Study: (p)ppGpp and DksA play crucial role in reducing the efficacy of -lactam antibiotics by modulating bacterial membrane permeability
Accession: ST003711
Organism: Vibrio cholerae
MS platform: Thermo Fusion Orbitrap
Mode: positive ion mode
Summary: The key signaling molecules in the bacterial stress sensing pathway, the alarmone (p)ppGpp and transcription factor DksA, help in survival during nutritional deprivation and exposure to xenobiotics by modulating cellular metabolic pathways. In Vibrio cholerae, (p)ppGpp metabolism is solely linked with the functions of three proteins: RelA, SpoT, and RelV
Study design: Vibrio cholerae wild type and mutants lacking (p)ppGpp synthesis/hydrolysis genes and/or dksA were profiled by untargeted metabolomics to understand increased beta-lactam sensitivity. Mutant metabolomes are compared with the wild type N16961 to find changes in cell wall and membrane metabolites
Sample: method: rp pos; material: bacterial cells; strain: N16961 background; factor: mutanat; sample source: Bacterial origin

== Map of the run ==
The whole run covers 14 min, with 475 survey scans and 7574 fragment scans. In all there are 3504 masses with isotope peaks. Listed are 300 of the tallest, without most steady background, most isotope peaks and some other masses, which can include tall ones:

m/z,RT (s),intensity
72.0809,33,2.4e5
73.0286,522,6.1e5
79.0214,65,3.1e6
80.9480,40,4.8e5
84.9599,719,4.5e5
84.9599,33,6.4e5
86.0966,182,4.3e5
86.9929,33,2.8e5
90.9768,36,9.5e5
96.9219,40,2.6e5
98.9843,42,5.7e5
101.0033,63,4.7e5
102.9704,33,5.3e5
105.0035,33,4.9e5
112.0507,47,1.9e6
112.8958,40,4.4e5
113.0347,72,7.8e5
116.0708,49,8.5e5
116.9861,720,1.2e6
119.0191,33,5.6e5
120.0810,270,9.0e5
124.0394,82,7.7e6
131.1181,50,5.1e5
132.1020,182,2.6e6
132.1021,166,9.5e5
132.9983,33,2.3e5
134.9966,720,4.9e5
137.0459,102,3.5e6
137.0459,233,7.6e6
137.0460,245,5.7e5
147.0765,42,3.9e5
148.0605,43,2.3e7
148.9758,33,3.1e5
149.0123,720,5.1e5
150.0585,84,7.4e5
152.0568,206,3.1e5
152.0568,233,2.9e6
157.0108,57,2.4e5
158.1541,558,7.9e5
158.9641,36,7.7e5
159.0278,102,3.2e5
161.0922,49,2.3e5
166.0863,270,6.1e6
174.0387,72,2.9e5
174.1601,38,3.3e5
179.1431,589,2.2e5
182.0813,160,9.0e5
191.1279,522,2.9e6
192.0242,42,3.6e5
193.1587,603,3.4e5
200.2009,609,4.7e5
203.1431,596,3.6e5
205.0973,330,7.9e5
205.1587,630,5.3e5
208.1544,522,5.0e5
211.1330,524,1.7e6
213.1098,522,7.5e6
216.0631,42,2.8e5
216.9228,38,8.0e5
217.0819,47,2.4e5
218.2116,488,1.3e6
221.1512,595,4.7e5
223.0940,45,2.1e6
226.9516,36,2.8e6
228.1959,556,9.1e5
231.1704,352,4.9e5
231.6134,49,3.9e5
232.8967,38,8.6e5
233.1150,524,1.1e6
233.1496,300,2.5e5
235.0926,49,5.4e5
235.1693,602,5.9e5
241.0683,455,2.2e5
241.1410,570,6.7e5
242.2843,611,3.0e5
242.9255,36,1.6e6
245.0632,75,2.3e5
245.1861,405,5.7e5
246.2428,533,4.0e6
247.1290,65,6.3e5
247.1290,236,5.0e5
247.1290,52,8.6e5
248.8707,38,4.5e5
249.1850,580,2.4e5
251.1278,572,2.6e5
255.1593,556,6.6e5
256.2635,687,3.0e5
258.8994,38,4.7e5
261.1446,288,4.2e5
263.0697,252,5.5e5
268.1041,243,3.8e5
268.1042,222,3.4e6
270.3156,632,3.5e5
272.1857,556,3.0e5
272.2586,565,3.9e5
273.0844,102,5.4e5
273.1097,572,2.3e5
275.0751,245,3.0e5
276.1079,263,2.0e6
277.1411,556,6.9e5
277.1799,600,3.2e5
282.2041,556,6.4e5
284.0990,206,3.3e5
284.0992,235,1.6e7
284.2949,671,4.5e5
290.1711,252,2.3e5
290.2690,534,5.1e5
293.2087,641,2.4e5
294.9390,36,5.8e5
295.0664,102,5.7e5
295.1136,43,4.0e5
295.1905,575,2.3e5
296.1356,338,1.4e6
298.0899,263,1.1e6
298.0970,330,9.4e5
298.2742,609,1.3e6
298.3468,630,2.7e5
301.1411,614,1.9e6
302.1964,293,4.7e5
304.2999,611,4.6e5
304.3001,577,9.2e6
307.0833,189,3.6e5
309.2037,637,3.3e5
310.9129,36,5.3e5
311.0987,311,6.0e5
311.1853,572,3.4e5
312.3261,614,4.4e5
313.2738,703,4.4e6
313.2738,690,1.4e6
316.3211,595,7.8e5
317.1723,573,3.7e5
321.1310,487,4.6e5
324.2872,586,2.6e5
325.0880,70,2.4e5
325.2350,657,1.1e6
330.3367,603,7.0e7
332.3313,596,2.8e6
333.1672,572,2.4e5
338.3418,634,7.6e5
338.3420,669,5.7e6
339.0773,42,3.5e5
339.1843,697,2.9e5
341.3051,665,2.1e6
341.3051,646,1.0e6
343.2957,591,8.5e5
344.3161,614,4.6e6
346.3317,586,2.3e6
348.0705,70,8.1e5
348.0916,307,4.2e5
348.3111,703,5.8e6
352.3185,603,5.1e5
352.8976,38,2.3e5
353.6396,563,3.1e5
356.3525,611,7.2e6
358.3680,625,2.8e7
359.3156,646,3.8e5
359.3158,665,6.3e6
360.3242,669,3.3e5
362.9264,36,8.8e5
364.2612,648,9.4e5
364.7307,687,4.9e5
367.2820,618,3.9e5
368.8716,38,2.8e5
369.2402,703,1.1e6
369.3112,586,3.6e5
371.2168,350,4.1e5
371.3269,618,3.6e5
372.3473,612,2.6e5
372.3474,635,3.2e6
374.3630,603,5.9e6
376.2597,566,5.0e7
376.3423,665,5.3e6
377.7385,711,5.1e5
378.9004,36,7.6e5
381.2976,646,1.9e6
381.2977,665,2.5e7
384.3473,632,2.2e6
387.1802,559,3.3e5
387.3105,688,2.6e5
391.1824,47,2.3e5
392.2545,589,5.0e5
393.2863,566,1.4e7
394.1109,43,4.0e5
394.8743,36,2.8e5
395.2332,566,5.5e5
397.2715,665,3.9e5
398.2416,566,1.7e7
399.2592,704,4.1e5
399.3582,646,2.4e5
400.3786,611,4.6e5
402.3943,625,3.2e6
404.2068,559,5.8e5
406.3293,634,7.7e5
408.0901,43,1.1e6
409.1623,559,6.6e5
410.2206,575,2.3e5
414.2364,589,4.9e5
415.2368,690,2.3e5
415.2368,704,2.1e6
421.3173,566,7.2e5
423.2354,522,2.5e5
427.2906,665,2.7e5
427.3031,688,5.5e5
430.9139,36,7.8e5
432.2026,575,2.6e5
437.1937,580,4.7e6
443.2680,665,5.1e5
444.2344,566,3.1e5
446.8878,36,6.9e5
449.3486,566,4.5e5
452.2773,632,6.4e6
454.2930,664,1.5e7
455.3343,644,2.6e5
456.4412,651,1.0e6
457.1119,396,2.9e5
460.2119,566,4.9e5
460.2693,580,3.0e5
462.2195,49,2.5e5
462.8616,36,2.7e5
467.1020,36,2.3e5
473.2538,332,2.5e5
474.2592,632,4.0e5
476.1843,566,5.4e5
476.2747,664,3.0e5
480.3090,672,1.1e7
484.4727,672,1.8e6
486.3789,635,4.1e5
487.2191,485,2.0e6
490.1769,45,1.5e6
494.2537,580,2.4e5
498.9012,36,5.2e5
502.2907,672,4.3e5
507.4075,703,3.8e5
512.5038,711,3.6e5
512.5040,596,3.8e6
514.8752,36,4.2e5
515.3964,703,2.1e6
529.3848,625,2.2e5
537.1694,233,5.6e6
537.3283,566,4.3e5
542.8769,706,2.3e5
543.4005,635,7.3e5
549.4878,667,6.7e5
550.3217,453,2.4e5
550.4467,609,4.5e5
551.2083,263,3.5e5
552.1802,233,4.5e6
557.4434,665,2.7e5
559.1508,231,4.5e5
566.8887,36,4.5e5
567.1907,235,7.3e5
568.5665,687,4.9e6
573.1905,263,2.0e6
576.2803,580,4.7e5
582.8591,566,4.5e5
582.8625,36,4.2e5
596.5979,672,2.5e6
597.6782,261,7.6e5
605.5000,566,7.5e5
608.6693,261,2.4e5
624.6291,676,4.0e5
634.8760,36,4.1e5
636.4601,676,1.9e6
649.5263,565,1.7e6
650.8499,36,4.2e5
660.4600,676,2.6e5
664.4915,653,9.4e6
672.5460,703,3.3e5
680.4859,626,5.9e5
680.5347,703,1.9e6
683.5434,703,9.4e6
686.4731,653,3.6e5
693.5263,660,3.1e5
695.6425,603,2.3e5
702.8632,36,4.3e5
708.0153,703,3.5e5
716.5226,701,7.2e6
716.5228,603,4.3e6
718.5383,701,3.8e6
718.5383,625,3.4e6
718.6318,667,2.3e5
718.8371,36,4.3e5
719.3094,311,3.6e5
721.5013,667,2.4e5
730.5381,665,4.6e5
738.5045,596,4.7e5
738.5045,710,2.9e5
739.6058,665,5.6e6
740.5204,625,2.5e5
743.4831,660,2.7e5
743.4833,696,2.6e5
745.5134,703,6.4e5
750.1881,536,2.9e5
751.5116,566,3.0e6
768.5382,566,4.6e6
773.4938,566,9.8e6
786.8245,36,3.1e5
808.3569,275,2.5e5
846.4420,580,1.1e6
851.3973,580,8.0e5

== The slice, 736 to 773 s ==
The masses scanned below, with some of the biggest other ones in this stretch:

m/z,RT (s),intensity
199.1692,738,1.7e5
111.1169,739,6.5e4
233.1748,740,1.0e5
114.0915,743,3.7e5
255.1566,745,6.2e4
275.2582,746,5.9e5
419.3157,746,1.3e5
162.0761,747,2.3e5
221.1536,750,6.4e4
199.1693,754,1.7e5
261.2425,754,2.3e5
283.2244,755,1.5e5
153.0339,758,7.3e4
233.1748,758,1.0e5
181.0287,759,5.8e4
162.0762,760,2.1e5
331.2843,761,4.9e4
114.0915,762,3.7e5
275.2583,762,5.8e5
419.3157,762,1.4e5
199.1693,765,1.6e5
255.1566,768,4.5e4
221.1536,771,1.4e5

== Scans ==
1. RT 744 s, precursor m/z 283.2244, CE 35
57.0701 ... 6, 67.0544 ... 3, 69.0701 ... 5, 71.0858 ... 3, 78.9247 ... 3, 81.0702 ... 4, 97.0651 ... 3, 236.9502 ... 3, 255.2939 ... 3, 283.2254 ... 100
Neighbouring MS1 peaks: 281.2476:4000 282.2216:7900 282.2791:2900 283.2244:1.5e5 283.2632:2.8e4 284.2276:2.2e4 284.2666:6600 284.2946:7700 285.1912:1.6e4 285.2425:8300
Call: Ion C15H32NaO3+, likely [M+Na]+ of C15H32O3; structure open. Another ion of the same compound would help confirm this.
Fragment ions:
- 283.2254 precursor
- 97.0651 C6H9O+
- 81.0702 C6H9+
- 71.0858 C5H11+
- 69.0701 C5H9+
- 67.0544 C5H7+
- 57.0701 C4H9+

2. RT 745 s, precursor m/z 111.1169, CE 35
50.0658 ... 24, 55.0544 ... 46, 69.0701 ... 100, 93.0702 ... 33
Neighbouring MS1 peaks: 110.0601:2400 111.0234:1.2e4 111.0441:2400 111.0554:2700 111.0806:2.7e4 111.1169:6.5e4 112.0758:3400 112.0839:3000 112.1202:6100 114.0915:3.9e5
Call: The ion is C8H15+.
Fragment ions:
- 69.0701 C5H9+ loss of C3H6
- 55.0544 C4H7+ loss of C4H8

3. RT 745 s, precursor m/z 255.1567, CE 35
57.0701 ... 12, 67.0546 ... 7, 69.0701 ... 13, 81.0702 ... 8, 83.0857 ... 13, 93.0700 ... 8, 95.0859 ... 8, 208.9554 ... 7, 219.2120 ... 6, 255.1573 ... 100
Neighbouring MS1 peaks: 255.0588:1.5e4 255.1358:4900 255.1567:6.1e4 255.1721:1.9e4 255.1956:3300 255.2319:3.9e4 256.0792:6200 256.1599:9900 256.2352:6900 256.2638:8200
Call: The ion is C12H24NaO4+. Another ion of the same compound would help confirm this.
Fragment ions:
- 255.1573 precursor
- 95.0859 C7H11+
- 93.0700 C7H9+
- 83.0857 C6H11+ loss of C6H13NaO4
- 81.0702 C6H9+
- 69.0701 C5H9+ loss of C7H15NaO4
- 67.0546 C5H7+
- 57.0701 C4H9+ loss of C8H15NaO4

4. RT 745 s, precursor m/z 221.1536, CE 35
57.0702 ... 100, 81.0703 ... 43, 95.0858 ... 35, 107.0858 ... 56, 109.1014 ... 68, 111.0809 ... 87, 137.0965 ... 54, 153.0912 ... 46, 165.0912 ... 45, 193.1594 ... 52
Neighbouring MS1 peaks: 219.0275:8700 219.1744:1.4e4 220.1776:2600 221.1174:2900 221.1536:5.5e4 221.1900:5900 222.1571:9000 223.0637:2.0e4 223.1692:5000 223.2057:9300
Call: The ion is C14H21O2+.
Fragment ions:
- 193.1594 C13H21O+ loss of CO
- 165.0912 C10H13O2+ loss of C4H8
- 153.0912 C9H13O2+ loss of C5H8
- 137.0965 C9H13O+ loss of C5H8O
- 111.0809 C7H11O+ loss of C7H10O
- 109.1014 C8H13+ loss of C6H8O2
- 107.0858 C8H11+ loss of C6H10O2
- 95.0858 C7H11+ loss of C7H10O2
- 81.0703 C6H9+ loss of C8H12O2
- 57.0702 C4H9+ loss of C10H12O2

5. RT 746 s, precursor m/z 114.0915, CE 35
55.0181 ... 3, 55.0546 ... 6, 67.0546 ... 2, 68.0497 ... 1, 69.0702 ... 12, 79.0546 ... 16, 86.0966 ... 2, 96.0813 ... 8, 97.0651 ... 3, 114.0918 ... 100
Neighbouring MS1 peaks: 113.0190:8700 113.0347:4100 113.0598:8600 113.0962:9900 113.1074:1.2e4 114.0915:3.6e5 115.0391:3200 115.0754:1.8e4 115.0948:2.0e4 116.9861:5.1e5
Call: The ion is C6H12NO+.
Fragment ions:
- 114.0918 precursor
- 97.0651 C6H9O+ loss of NH3
- 96.0813 C6H10N+ loss of H2O
- 86.0966 C5H12N+ loss of CO
- 79.0546 C6H7+ loss of H2O + NH3
- 69.0702 C5H9+ loss of CH3NO
- 68.0497 C4H6N+ loss of C2H6O
- 67.0546 C5H7+ loss of CH5NO
- 55.0546 C4H7+ loss of C2H5NO
- 55.0181 C3H3O+ loss of C3H9N

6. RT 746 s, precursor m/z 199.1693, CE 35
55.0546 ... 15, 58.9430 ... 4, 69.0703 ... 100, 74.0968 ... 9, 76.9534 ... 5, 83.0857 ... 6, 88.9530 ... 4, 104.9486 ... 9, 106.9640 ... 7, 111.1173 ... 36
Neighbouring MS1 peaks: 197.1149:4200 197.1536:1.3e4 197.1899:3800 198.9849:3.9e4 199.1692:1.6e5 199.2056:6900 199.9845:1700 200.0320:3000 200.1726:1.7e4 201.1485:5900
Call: The ion is C12H23O2+.
Fragment ions:
- 111.1173 C8H15+ loss of C4H8O2
- 83.0857 C6H11+ loss of C6H12O2
- 69.0703 C5H9+ loss of C7H14O2
- 55.0546 C4H7+ loss of C8H16O2

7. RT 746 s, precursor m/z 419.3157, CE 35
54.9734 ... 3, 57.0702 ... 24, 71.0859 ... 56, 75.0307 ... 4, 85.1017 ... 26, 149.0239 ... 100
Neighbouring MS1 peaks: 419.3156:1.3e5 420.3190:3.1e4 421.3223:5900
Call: Ion C26H43O4+; neutral C26H42O4, RDBE 6; structure open.
Fragment ions:
- 149.0239 C8H5O3+
- 85.1017 C6H13+
- 71.0859 C5H11+
- 57.0702 C4H9+

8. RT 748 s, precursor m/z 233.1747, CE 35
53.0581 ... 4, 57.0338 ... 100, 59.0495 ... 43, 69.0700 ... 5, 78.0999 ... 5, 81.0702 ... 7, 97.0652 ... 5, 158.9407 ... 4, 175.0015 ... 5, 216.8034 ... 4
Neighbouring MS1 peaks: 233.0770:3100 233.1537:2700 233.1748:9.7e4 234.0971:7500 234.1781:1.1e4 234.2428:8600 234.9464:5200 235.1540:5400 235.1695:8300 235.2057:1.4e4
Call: The ion is C12H25O4+.
Chance of each structure:
- 0.05 C=CCOCC(C)OCC(C)OCC(C)O as [M+H]+
- 0.05 Tetrapropylene glycol, CC(O)COC(C)COC(C)COC(C)CO as [M+H-H2O]+
- 0.90 other
Fragment ions:
- 97.0652 C6H9O+
- 81.0702 C6H9+
- 69.0700 C5H9+ loss of C7H16O4
- 59.0495 C3H7O+ loss of C9H18O3
- 57.0338 C3H5O+ loss of C9H20O3

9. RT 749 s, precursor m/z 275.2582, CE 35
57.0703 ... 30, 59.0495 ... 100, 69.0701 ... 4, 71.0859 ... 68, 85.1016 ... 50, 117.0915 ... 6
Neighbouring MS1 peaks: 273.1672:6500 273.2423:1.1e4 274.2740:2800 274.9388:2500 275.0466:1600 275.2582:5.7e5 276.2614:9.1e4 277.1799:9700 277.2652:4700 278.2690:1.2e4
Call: Ion C16H35O3+, likely [M+H]+ of C16H34O3; structure open.
Chance of each structure for C16H34O3 [M+H]+:
- 0.11 1-(1-decoxypropan-2-yloxy)propan-2-ol, CCCCCCCCCCOCC(C)OCC(C)O
- 0.08 CC(C)CCCC(C)CCOCC(C)OCC(C)O (in silico)
- 0.81 other
Fragment ions:
- 117.0915 C6H13O2+ loss of C10H22O
- 85.1016 C6H13+ loss of C10H22O3
- 71.0859 C5H11+
- 69.0701 C5H9+
- 59.0495 C3H7O+
- 57.0703 C4H9+

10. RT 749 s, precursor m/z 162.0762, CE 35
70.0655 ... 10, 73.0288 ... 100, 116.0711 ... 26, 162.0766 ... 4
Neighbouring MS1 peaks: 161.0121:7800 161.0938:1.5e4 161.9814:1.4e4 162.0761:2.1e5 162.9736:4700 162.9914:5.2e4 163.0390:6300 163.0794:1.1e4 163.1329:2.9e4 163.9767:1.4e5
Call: The ion is C6H12NO4+.
Fragment ions:
- 162.0766 precursor
- 116.0711 C5H10NO2+ loss of CH2O2
- 73.0288 C3H5O2+ loss of C3H7NO2
- 70.0655 C4H8N+ loss of C2H4O4

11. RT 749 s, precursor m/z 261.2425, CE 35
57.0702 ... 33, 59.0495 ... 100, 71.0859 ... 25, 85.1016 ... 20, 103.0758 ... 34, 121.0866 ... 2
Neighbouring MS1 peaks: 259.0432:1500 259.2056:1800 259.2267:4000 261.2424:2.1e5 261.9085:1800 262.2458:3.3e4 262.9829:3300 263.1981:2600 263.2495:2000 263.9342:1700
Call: Ion C15H33O3+, likely [M+H]+ of C15H32O3; structure open.
Chance of each structure for C15H32O3 [M+H]+:
- 0.45 1-[2-(2-methoxyethoxy)ethoxy]decane, CCCCCCCCCCOCCOCCOC
- 0.55 other
Fragment ions:
- 103.0758 C5H11O2+ loss of C10H22O
- 85.1016 C6H13+ loss of C9H20O3
- 71.0859 C5H11+ loss of C10H22O3
- 59.0495 C3H7O+
- 57.0702 C4H9+

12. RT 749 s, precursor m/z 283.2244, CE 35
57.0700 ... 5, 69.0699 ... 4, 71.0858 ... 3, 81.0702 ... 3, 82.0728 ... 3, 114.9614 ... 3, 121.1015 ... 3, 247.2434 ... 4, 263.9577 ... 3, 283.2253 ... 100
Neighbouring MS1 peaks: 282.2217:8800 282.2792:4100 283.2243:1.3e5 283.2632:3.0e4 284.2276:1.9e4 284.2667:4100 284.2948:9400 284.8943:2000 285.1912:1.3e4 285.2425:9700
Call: Ion C15H32NaO3+, likely [M+Na]+ of C15H32O3; structure open. Another ion of the same compound would help confirm this.
Fragment ions:
- 283.2253 precursor
- 121.1015 C9H13+
- 81.0702 C6H9+
- 71.0858 C5H11+
- 69.0699 C5H9+
- 57.0700 C4H9+

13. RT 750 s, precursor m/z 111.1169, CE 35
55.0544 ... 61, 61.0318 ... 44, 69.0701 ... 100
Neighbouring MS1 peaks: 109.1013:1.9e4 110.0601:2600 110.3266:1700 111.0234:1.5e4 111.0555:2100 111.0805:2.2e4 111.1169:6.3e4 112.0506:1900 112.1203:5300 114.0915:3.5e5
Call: The ion is C8H15+.
Fragment ions:
- 69.0701 C5H9+ loss of C3H6
- 55.0544 C4H7+ loss of C4H8

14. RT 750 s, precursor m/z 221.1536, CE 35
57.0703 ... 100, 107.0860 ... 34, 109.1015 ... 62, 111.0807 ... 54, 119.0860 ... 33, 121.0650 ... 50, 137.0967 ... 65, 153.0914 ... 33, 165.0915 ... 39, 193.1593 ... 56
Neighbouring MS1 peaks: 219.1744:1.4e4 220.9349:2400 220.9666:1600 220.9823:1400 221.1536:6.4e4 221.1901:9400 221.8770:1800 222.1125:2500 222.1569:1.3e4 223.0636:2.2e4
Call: The ion is C14H21O2+.
Fragment ions:
- 193.1593 C13H21O+ loss of CO
- 165.0915 C10H13O2+ loss of C4H8
- 153.0914 C9H13O2+ loss of C5H8
- 137.0967 C9H13O+ loss of C5H8O
- 121.0650 C8H9O+ loss of C6H12O
- 119.0860 C9H11+ loss of C5H10O2
- 111.0807 C7H11O+ loss of C7H10O
- 109.1015 C8H13+ loss of C6H8O2
- 107.0860 C8H11+ loss of C6H10O2
- 57.0703 C4H9+ loss of C10H12O2

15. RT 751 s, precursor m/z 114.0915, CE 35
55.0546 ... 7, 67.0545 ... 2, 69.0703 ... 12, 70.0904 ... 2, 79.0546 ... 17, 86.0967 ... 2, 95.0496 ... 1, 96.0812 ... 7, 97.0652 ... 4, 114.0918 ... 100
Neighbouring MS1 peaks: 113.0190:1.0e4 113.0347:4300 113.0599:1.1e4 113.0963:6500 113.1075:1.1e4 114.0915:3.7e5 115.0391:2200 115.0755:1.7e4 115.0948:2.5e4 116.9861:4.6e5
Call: The ion is C6H12NO+.
Fragment ions:
- 114.0918 precursor
- 97.0652 C6H9O+ loss of NH3
- 96.0812 C6H10N+ loss of H2O
- 86.0967 C5H12N+ loss of CO
- 79.0546 C6H7+ loss of H2O + NH3
- 69.0703 C5H9+ loss of CH3NO
- 67.0545 C5H7+ loss of CH5NO
- 55.0546 C4H7+ loss of C2H5NO

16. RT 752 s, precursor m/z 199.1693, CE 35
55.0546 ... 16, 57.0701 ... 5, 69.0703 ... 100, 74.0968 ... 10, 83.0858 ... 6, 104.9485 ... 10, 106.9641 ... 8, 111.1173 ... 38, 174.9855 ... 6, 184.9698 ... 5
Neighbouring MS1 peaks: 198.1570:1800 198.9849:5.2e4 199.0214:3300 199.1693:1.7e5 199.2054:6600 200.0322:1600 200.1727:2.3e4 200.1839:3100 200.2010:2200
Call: The ion is C12H23O2+.
Fragment ions:
- 111.1173 C8H15+ loss of C4H8O2
- 83.0858 C6H11+ loss of C6H12O2
- 69.0703 C5H9+ loss of C7H14O2
- 57.0701 C4H9+ loss of C8H14O2
- 55.0546 C4H7+ loss of C8H16O2

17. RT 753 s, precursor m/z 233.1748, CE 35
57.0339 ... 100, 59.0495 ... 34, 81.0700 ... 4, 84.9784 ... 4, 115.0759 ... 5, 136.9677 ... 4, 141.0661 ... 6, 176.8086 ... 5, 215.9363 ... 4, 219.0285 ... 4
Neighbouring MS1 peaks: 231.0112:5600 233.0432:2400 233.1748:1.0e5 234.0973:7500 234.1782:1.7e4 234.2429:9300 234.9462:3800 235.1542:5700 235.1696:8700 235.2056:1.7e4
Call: The ion is C12H25O4+.
Chance of each structure:
- 0.05 C=CCOCC(C)OCC(C)OCC(C)O as [M+H]+
- 0.05 Tetrapropylene glycol, CC(O)COC(C)COC(C)COC(C)CO as [M+H-H2O]+
- 0.90 other
Fragment ions:
- 115.0759 C6H11O2+ loss of C6H14O2
- 81.0700 C6H9+
- 59.0495 C3H7O+ loss of C9H18O3
- 57.0339 C3H5O+ loss of C9H20O3

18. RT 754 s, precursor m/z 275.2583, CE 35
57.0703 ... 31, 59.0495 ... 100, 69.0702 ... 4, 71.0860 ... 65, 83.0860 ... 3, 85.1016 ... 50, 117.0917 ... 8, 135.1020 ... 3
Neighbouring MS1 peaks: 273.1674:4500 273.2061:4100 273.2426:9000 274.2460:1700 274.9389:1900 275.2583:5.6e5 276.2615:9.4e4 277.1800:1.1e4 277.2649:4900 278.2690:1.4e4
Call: Ion C16H35O3+, likely [M+H]+ of C16H34O3; structure open.
Chance of each structure for C16H34O3 [M+H]+:
- 0.11 1-(1-decoxypropan-2-yloxy)propan-2-ol, CCCCCCCCCCOCC(C)OCC(C)O
- 0.08 CC(C)CCCC(C)CCOCC(C)OCC(C)O (in silico)
- 0.81 other
Fragment ions:
- 117.0917 C6H13O2+ loss of C10H22O
- 85.1016 C6H13+ loss of C10H22O3
- 71.0860 C5H11+
- 59.0495 C3H7O+
- 57.0703 C4H9+

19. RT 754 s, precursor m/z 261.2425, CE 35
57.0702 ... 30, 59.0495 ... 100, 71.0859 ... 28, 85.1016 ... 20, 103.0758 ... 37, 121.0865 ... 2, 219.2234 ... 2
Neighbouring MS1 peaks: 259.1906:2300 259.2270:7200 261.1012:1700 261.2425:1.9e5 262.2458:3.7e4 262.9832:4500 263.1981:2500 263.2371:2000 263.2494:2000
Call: Ion C15H33O3+, likely [M+H]+ of C15H32O3; structure open. Likely class: Organooxygen compounds.
Chance of each structure for C15H32O3 [M+H]+:
- 0.45 1-[2-(2-methoxyethoxy)ethoxy]decane, CCCCCCCCCCOCCOCCOC
- 0.55 other
Fragment ions:
- 103.0758 C5H11O2+ loss of C10H22O
- 85.1016 C6H13+ loss of C9H20O3
- 71.0859 C5H11+ loss of C10H22O3
- 59.0495 C3H7O+
- 57.0702 C4H9+

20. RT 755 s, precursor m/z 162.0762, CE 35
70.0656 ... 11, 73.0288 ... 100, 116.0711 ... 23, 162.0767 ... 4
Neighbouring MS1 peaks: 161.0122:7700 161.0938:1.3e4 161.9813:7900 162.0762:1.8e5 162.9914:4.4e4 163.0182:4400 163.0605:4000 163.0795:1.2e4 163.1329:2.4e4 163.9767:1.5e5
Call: The ion is C6H12NO4+.
Fragment ions:
- 162.0767 precursor
- 116.0711 C5H10NO2+ loss of CH2O2
- 73.0288 C3H5O2+ loss of C3H7NO2
- 70.0656 C4H8N+ loss of C2H4O4

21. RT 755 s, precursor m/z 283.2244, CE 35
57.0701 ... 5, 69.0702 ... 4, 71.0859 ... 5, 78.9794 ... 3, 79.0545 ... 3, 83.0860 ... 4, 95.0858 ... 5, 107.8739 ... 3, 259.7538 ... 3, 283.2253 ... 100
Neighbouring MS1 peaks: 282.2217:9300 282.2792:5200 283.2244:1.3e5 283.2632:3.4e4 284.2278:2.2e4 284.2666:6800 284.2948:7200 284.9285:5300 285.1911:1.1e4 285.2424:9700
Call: Ion C15H32NaO3+, likely [M+Na]+ of C15H32O3; structure open. Likely class: Organooxygen compounds. Another ion of the same compound would help confirm this.
Fragment ions:
- 283.2253 precursor
- 95.0858 C7H11+
- 83.0860 C6H11+
- 79.0545 C6H7+
- 71.0859 C5H11+
- 69.0702 C5H9+
- 57.0701 C4H9+

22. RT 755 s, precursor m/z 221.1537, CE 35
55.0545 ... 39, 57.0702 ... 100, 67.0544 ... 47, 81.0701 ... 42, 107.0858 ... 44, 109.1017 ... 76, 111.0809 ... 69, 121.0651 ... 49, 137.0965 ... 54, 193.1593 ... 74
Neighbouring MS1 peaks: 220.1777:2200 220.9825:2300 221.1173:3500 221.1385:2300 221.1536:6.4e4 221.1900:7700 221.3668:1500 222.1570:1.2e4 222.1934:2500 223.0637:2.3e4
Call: The ion is C14H21O2+.
Fragment ions:
- 193.1593 C13H21O+ loss of CO
- 137.0965 C9H13O+ loss of C5H8O
- 121.0651 C8H9O+ loss of C6H12O
- 111.0809 C7H11O+ loss of C7H10O
- 109.1017 C8H13+ loss of C6H8O2
- 107.0858 C8H11+ loss of C6H10O2
- 81.0701 C6H9+ loss of C8H12O2
- 67.0544 C5H7+ loss of C9H14O2
- 57.0702 C4H9+ loss of C10H12O2
- 55.0545 C4H7+ loss of C10H14O2

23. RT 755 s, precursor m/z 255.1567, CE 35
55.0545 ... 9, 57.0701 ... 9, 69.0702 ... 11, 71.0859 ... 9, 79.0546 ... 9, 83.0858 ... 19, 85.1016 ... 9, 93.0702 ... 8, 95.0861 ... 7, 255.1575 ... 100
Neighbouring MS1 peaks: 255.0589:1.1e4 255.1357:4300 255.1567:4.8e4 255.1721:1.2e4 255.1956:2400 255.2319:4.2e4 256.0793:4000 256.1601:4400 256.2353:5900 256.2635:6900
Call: The ion is C12H24NaO4+. Another ion of the same compound would help confirm this.
Fragment ions:
- 255.1575 precursor
- 95.0861 C7H11+
- 93.0702 C7H9+
- 85.1016 C6H13+ loss of C6H11NaO4
- 83.0858 C6H11+ loss of C6H13NaO4
- 79.0546 C6H7+
- 71.0859 C5H11+ loss of C7H13NaO4
- 69.0702 C5H9+ loss of C7H15NaO4
- 57.0701 C4H9+ loss of C8H15NaO4
- 55.0545 C4H7+

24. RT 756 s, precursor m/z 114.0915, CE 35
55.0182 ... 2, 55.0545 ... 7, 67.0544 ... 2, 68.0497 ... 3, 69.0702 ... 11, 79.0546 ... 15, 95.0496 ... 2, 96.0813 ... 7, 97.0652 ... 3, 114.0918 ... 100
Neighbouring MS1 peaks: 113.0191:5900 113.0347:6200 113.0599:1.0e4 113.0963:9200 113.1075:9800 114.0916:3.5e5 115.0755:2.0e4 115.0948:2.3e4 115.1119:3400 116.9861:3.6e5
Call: The ion is C6H12NO+.
Fragment ions:
- 114.0918 precursor
- 97.0652 C6H9O+ loss of NH3
- 96.0813 C6H10N+ loss of H2O
- 79.0546 C6H7+ loss of H2O + NH3
- 69.0702 C5H9+ loss of CH3NO
- 68.0497 C4H6N+ loss of C2H6O
- 67.0544 C5H7+ loss of CH5NO
- 55.0545 C4H7+ loss of C2H5NO
- 55.0182 C3H3O+ loss of C3H9N

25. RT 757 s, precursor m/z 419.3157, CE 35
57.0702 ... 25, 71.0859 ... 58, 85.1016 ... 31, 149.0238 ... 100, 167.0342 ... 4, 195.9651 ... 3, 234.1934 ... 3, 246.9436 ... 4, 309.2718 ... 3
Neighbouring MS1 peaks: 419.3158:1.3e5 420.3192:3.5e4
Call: Formula C26H42O4 ([M+H]+), rings plus double bonds: 6. No structure assigned.
Fragment ions:
- 167.0342 C8H7O4+
- 149.0238 C8H5O3+
- 85.1016 C6H13+
- 71.0859 C5H11+
- 57.0702 C4H9+

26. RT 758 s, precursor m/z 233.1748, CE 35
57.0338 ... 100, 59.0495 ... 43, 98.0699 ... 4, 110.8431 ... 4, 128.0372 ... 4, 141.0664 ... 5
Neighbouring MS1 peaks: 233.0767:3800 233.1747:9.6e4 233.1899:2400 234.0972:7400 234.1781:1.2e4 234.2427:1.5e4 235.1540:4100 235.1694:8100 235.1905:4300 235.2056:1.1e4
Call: The ion is C12H25O4+.
Chance of each structure:
- 0.05 C=CCOCC(C)OCC(C)OCC(C)O as [M+H]+
- 0.05 Tetrapropylene glycol, CC(O)COC(C)COC(C)COC(C)CO as [M+H-H2O]+
- 0.90 other
Fragment ions:
- 59.0495 C3H7O+ loss of C9H18O3
- 57.0338 C3H5O+ loss of C9H20O3

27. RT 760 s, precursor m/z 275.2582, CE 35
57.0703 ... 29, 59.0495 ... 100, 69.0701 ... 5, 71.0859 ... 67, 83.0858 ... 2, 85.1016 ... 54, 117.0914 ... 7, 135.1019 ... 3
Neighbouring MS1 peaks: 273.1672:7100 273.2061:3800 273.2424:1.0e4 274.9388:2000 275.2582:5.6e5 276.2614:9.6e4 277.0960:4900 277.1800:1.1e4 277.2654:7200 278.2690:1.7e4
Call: Ion C16H35O3+, likely [M+H]+ of C16H34O3; structure open.
Chance of each structure for C16H34O3 [M+H]+:
- 0.11 1-(1-decoxypropan-2-yloxy)propan-2-ol, CCCCCCCCCCOCC(C)OCC(C)O
- 0.08 CC(C)CCCC(C)CCOCC(C)OCC(C)O (in silico)
- 0.81 other
Fragment ions:
- 117.0914 C6H13O2+ loss of C10H22O
- 85.1016 C6H13+ loss of C10H22O3
- 71.0859 C5H11+
- 69.0701 C5H9+
- 59.0495 C3H7O+
- 57.0703 C4H9+

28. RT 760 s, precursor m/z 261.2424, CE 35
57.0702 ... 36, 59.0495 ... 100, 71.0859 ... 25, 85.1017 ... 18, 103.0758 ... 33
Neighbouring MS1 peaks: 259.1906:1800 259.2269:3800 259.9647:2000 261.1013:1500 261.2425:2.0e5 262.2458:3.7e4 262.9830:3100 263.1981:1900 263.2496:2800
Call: Ion C15H33O3+, likely [M+H]+ of C15H32O3; structure open.
Chance of each structure for C15H32O3 [M+H]+:
- 0.45 1-[2-(2-methoxyethoxy)ethoxy]decane, CCCCCCCCCCOCCOCCOC
- 0.55 other
Fragment ions:
- 103.0758 C5H11O2+ loss of C10H22O
- 85.1017 C6H13+ loss of C9H20O3
- 71.0859 C5H11+ loss of C10H22O3
- 59.0495 C3H7O+
- 57.0702 C4H9+

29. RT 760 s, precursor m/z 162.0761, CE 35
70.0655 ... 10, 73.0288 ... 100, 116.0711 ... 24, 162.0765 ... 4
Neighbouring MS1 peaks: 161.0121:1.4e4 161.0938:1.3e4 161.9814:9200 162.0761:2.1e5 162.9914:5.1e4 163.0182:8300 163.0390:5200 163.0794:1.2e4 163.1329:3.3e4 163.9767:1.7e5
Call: The ion is C6H12NO4+.
Fragment ions:
- 162.0765 precursor
- 116.0711 C5H10NO2+ loss of CH2O2
- 73.0288 C3H5O2+ loss of C3H7NO2
- 70.0655 C4H8N+ loss of C2H4O4

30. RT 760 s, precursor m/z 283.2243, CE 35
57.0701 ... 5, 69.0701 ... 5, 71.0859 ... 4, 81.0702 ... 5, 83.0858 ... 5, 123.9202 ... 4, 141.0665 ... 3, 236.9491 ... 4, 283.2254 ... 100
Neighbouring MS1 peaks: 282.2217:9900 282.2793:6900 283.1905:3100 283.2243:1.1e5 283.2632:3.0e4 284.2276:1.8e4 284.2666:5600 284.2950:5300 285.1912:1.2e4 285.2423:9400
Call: Ion C15H32NaO3+, likely [M+Na]+ of C15H32O3; structure open. Another ion of the same compound would help confirm this.
Fragment ions:
- 283.2254 precursor
- 83.0858 C6H11+
- 81.0702 C6H9+
- 71.0859 C5H11+
- 69.0701 C5H9+
- 57.0701 C4H9+

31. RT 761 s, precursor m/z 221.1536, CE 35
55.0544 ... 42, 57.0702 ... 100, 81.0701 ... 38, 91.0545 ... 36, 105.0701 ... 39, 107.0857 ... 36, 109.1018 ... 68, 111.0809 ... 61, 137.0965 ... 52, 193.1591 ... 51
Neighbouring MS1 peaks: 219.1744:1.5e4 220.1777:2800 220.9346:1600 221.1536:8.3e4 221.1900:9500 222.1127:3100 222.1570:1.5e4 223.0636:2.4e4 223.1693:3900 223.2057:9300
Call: The ion is C14H21O2+.
Fragment ions:
- 193.1591 C13H21O+ loss of CO
- 137.0965 C9H13O+ loss of C5H8O
- 111.0809 C7H11O+ loss of C7H10O
- 109.1018 C8H13+ loss of C6H8O2
- 107.0857 C8H11+ loss of C6H10O2
- 105.0701 C8H9+ loss of C6H12O2
- 91.0545 C7H7+ loss of C7H14O2
- 81.0701 C6H9+ loss of C8H12O2
- 57.0702 C4H9+ loss of C10H12O2
- 55.0544 C4H7+ loss of C10H14O2

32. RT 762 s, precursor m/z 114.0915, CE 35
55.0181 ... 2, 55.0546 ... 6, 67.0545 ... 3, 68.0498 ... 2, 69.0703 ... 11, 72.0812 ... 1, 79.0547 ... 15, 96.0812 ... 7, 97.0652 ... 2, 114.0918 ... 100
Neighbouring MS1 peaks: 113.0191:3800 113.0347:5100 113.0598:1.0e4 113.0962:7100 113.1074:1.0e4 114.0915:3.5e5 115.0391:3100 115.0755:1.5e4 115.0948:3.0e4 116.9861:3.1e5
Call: The ion is C6H12NO+.
Fragment ions:
- 114.0918 precursor
- 97.0652 C6H9O+ loss of NH3
- 96.0812 C6H10N+ loss of H2O
- 79.0547 C6H7+ loss of H2O + NH3
- 72.0812 C4H10N+ loss of C2H2O
- 69.0703 C5H9+ loss of CH3NO
- 68.0498 C4H6N+ loss of C2H6O
- 67.0545 C5H7+ loss of CH5NO
- 55.0546 C4H7+ loss of C2H5NO
- 55.0181 C3H3O+ loss of C3H9N

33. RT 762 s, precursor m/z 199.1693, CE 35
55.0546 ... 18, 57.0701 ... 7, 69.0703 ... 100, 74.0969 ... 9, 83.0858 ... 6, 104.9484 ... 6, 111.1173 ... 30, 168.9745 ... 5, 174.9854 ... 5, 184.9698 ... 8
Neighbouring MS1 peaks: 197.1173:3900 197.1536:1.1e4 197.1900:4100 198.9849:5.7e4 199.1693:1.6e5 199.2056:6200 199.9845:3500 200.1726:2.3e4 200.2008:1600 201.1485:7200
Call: The ion is C12H23O2+.
Fragment ions:
- 111.1173 C8H15+ loss of C4H8O2
- 83.0858 C6H11+ loss of C6H12O2
- 69.0703 C5H9+ loss of C7H14O2
- 57.0701 C4H9+ loss of C8H14O2
- 55.0546 C4H7+ loss of C8H16O2

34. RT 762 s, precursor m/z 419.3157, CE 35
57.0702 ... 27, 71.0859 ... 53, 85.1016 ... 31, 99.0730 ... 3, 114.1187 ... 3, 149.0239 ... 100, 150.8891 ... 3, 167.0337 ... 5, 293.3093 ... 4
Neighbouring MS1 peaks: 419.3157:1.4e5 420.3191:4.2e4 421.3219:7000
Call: Formula only (level 4): C26H42O4, [M+H]+.
Fragment ions:
- 167.0337 C8H7O4+
- 149.0239 C8H5O3+
- 85.1016 C6H13+
- 71.0859 C5H11+
- 57.0702 C4H9+

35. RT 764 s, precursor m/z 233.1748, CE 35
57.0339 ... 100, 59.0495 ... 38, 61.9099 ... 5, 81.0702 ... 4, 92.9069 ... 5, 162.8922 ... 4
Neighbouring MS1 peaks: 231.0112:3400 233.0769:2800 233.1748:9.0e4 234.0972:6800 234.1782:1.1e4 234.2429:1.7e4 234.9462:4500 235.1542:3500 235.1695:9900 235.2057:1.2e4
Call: The ion is C12H25O4+.
Chance of each structure:
- 0.05 C=CCOCC(C)OCC(C)OCC(C)O as [M+H]+
- 0.05 Tetrapropylene glycol, CC(O)COC(C)COC(C)COC(C)CO as [M+H-H2O]+
- 0.90 other
Fragment ions:
- 81.0702 C6H9+
- 59.0495 C3H7O+ loss of C9H18O3
- 57.0339 C3H5O+ loss of C9H20O3

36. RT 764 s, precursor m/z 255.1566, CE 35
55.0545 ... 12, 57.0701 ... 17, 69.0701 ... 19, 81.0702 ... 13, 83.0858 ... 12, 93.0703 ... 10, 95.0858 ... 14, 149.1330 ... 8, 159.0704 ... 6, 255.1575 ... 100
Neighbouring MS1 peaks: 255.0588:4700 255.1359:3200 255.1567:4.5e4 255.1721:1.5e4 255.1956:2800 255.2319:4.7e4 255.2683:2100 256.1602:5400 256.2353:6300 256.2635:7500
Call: The ion is C12H24NaO4+. Another ion of the same compound would help confirm this.
Fragment ions:
- 255.1575 precursor
- 149.1330 C11H17+
- 95.0858 C7H11+
- 93.0703 C7H9+
- 83.0858 C6H11+ loss of C6H13NaO4
- 81.0702 C6H9+
- 69.0701 C5H9+ loss of C7H15NaO4
- 57.0701 C4H9+ loss of C8H15NaO4
- 55.0545 C4H7+

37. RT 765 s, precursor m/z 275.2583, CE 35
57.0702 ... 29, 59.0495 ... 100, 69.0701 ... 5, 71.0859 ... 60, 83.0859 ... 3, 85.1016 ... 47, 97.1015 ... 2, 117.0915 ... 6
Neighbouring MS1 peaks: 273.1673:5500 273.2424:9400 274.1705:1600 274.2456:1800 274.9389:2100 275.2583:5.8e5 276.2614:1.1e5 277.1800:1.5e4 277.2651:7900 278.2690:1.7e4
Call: Ion C16H35O3+, likely [M+H]+ of C16H34O3; structure open.
Chance of each structure for C16H34O3 [M+H]+:
- 0.11 1-(1-decoxypropan-2-yloxy)propan-2-ol, CCCCCCCCCCOCC(C)OCC(C)O
- 0.08 CC(C)CCCC(C)CCOCC(C)OCC(C)O (in silico)
- 0.81 other
Fragment ions:
- 117.0915 C6H13O2+ loss of C10H22O
- 85.1016 C6H13+ loss of C10H22O3
- 71.0859 C5H11+
- 69.0701 C5H9+
- 59.0495 C3H7O+
- 57.0702 C4H9+

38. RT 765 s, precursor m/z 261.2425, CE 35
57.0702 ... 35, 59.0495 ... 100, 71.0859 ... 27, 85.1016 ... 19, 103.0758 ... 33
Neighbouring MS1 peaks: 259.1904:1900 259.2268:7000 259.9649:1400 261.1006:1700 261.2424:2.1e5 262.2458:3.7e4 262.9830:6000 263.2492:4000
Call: Ion C15H33O3+, likely [M+H]+ of C15H32O3; structure open.
Chance of each structure for C15H32O3 [M+H]+:
- 0.45 1-[2-(2-methoxyethoxy)ethoxy]decane, CCCCCCCCCCOCCOCCOC
- 0.55 other
Fragment ions:
- 103.0758 C5H11O2+ loss of C10H22O
- 85.1016 C6H13+ loss of C9H20O3
- 71.0859 C5H11+ loss of C10H22O3
- 59.0495 C3H7O+
- 57.0702 C4H9+

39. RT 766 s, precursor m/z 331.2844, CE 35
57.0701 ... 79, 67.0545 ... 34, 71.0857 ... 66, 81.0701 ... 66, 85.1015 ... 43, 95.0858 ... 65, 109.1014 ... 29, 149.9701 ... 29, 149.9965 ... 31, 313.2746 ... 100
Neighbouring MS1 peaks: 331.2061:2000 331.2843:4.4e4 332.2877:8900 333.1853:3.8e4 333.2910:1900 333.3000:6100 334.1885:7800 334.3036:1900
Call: Tentatively the lipid MG 16:0 (C19H38O4, [M+H]+).
Fragment ions:
- 313.2746 C19H37O3+ loss of H2O
- 109.1014 C8H13+
- 95.0858 C7H11+
- 85.1015 C6H13+
- 81.0701 C6H9+
- 71.0857 C5H11+
- 67.0545 C5H7+
- 57.0701 C4H9+

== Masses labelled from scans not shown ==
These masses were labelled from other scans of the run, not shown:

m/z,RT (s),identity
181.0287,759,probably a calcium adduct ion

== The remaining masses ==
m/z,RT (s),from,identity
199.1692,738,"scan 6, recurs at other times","C12H23O2+ (perhaps background, or a peak's tail)"
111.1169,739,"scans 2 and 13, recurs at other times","C8H15+ (perhaps background, or a peak's tail)"
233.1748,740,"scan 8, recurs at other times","C12H25O4+ (perhaps background, or a peak's tail)"
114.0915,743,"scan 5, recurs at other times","C6H12NO+ (perhaps background, or a peak's tail)"
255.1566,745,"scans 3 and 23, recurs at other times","probably C12H24NaO4+ (perhaps background, or a peak's tail)"
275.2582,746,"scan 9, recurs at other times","probably C16H34O3 [M+H]+ (perhaps background, or a peak's tail)"
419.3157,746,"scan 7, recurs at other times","C26H43O4+ (perhaps background, or a peak's tail)"
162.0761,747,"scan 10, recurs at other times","C6H12NO4+ (perhaps background, or a peak's tail)"
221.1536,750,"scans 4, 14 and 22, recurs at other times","C14H21O2+ (perhaps background, or a peak's tail)"
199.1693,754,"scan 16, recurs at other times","C12H23O2+ (perhaps background, or a peak's tail)"
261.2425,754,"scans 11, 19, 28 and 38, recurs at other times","probably C15H32O3 [M+H]+ (perhaps background, or a peak's tail)"
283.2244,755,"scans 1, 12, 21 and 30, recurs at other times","probably C15H32O3 [M+Na]+ (perhaps background, or a peak's tail)"
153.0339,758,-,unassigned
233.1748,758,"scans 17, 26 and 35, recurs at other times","C12H25O4+ (perhaps background, or a peak's tail)"
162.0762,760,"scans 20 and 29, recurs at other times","C6H12NO4+ (perhaps background, or a peak's tail)"
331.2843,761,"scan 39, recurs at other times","tentatively MG 16:0, C19H38O4 [M+H]+ (perhaps background, or a peak's tail)"
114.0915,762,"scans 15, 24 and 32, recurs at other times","C6H12NO+ (perhaps background, or a peak's tail)"
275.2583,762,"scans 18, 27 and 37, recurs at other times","probably C16H34O3 [M+H]+ (perhaps background, or a peak's tail)"
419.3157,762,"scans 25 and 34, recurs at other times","probably C26H42O4 [M+H]+ (perhaps background, or a peak's tail)"
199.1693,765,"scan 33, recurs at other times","C12H23O2+ (perhaps background, or a peak's tail)"
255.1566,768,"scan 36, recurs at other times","probably C12H24NaO4+ (perhaps background, or a peak's tail)"
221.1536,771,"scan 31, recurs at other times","C14H21O2+ (perhaps background, or a peak's tail)"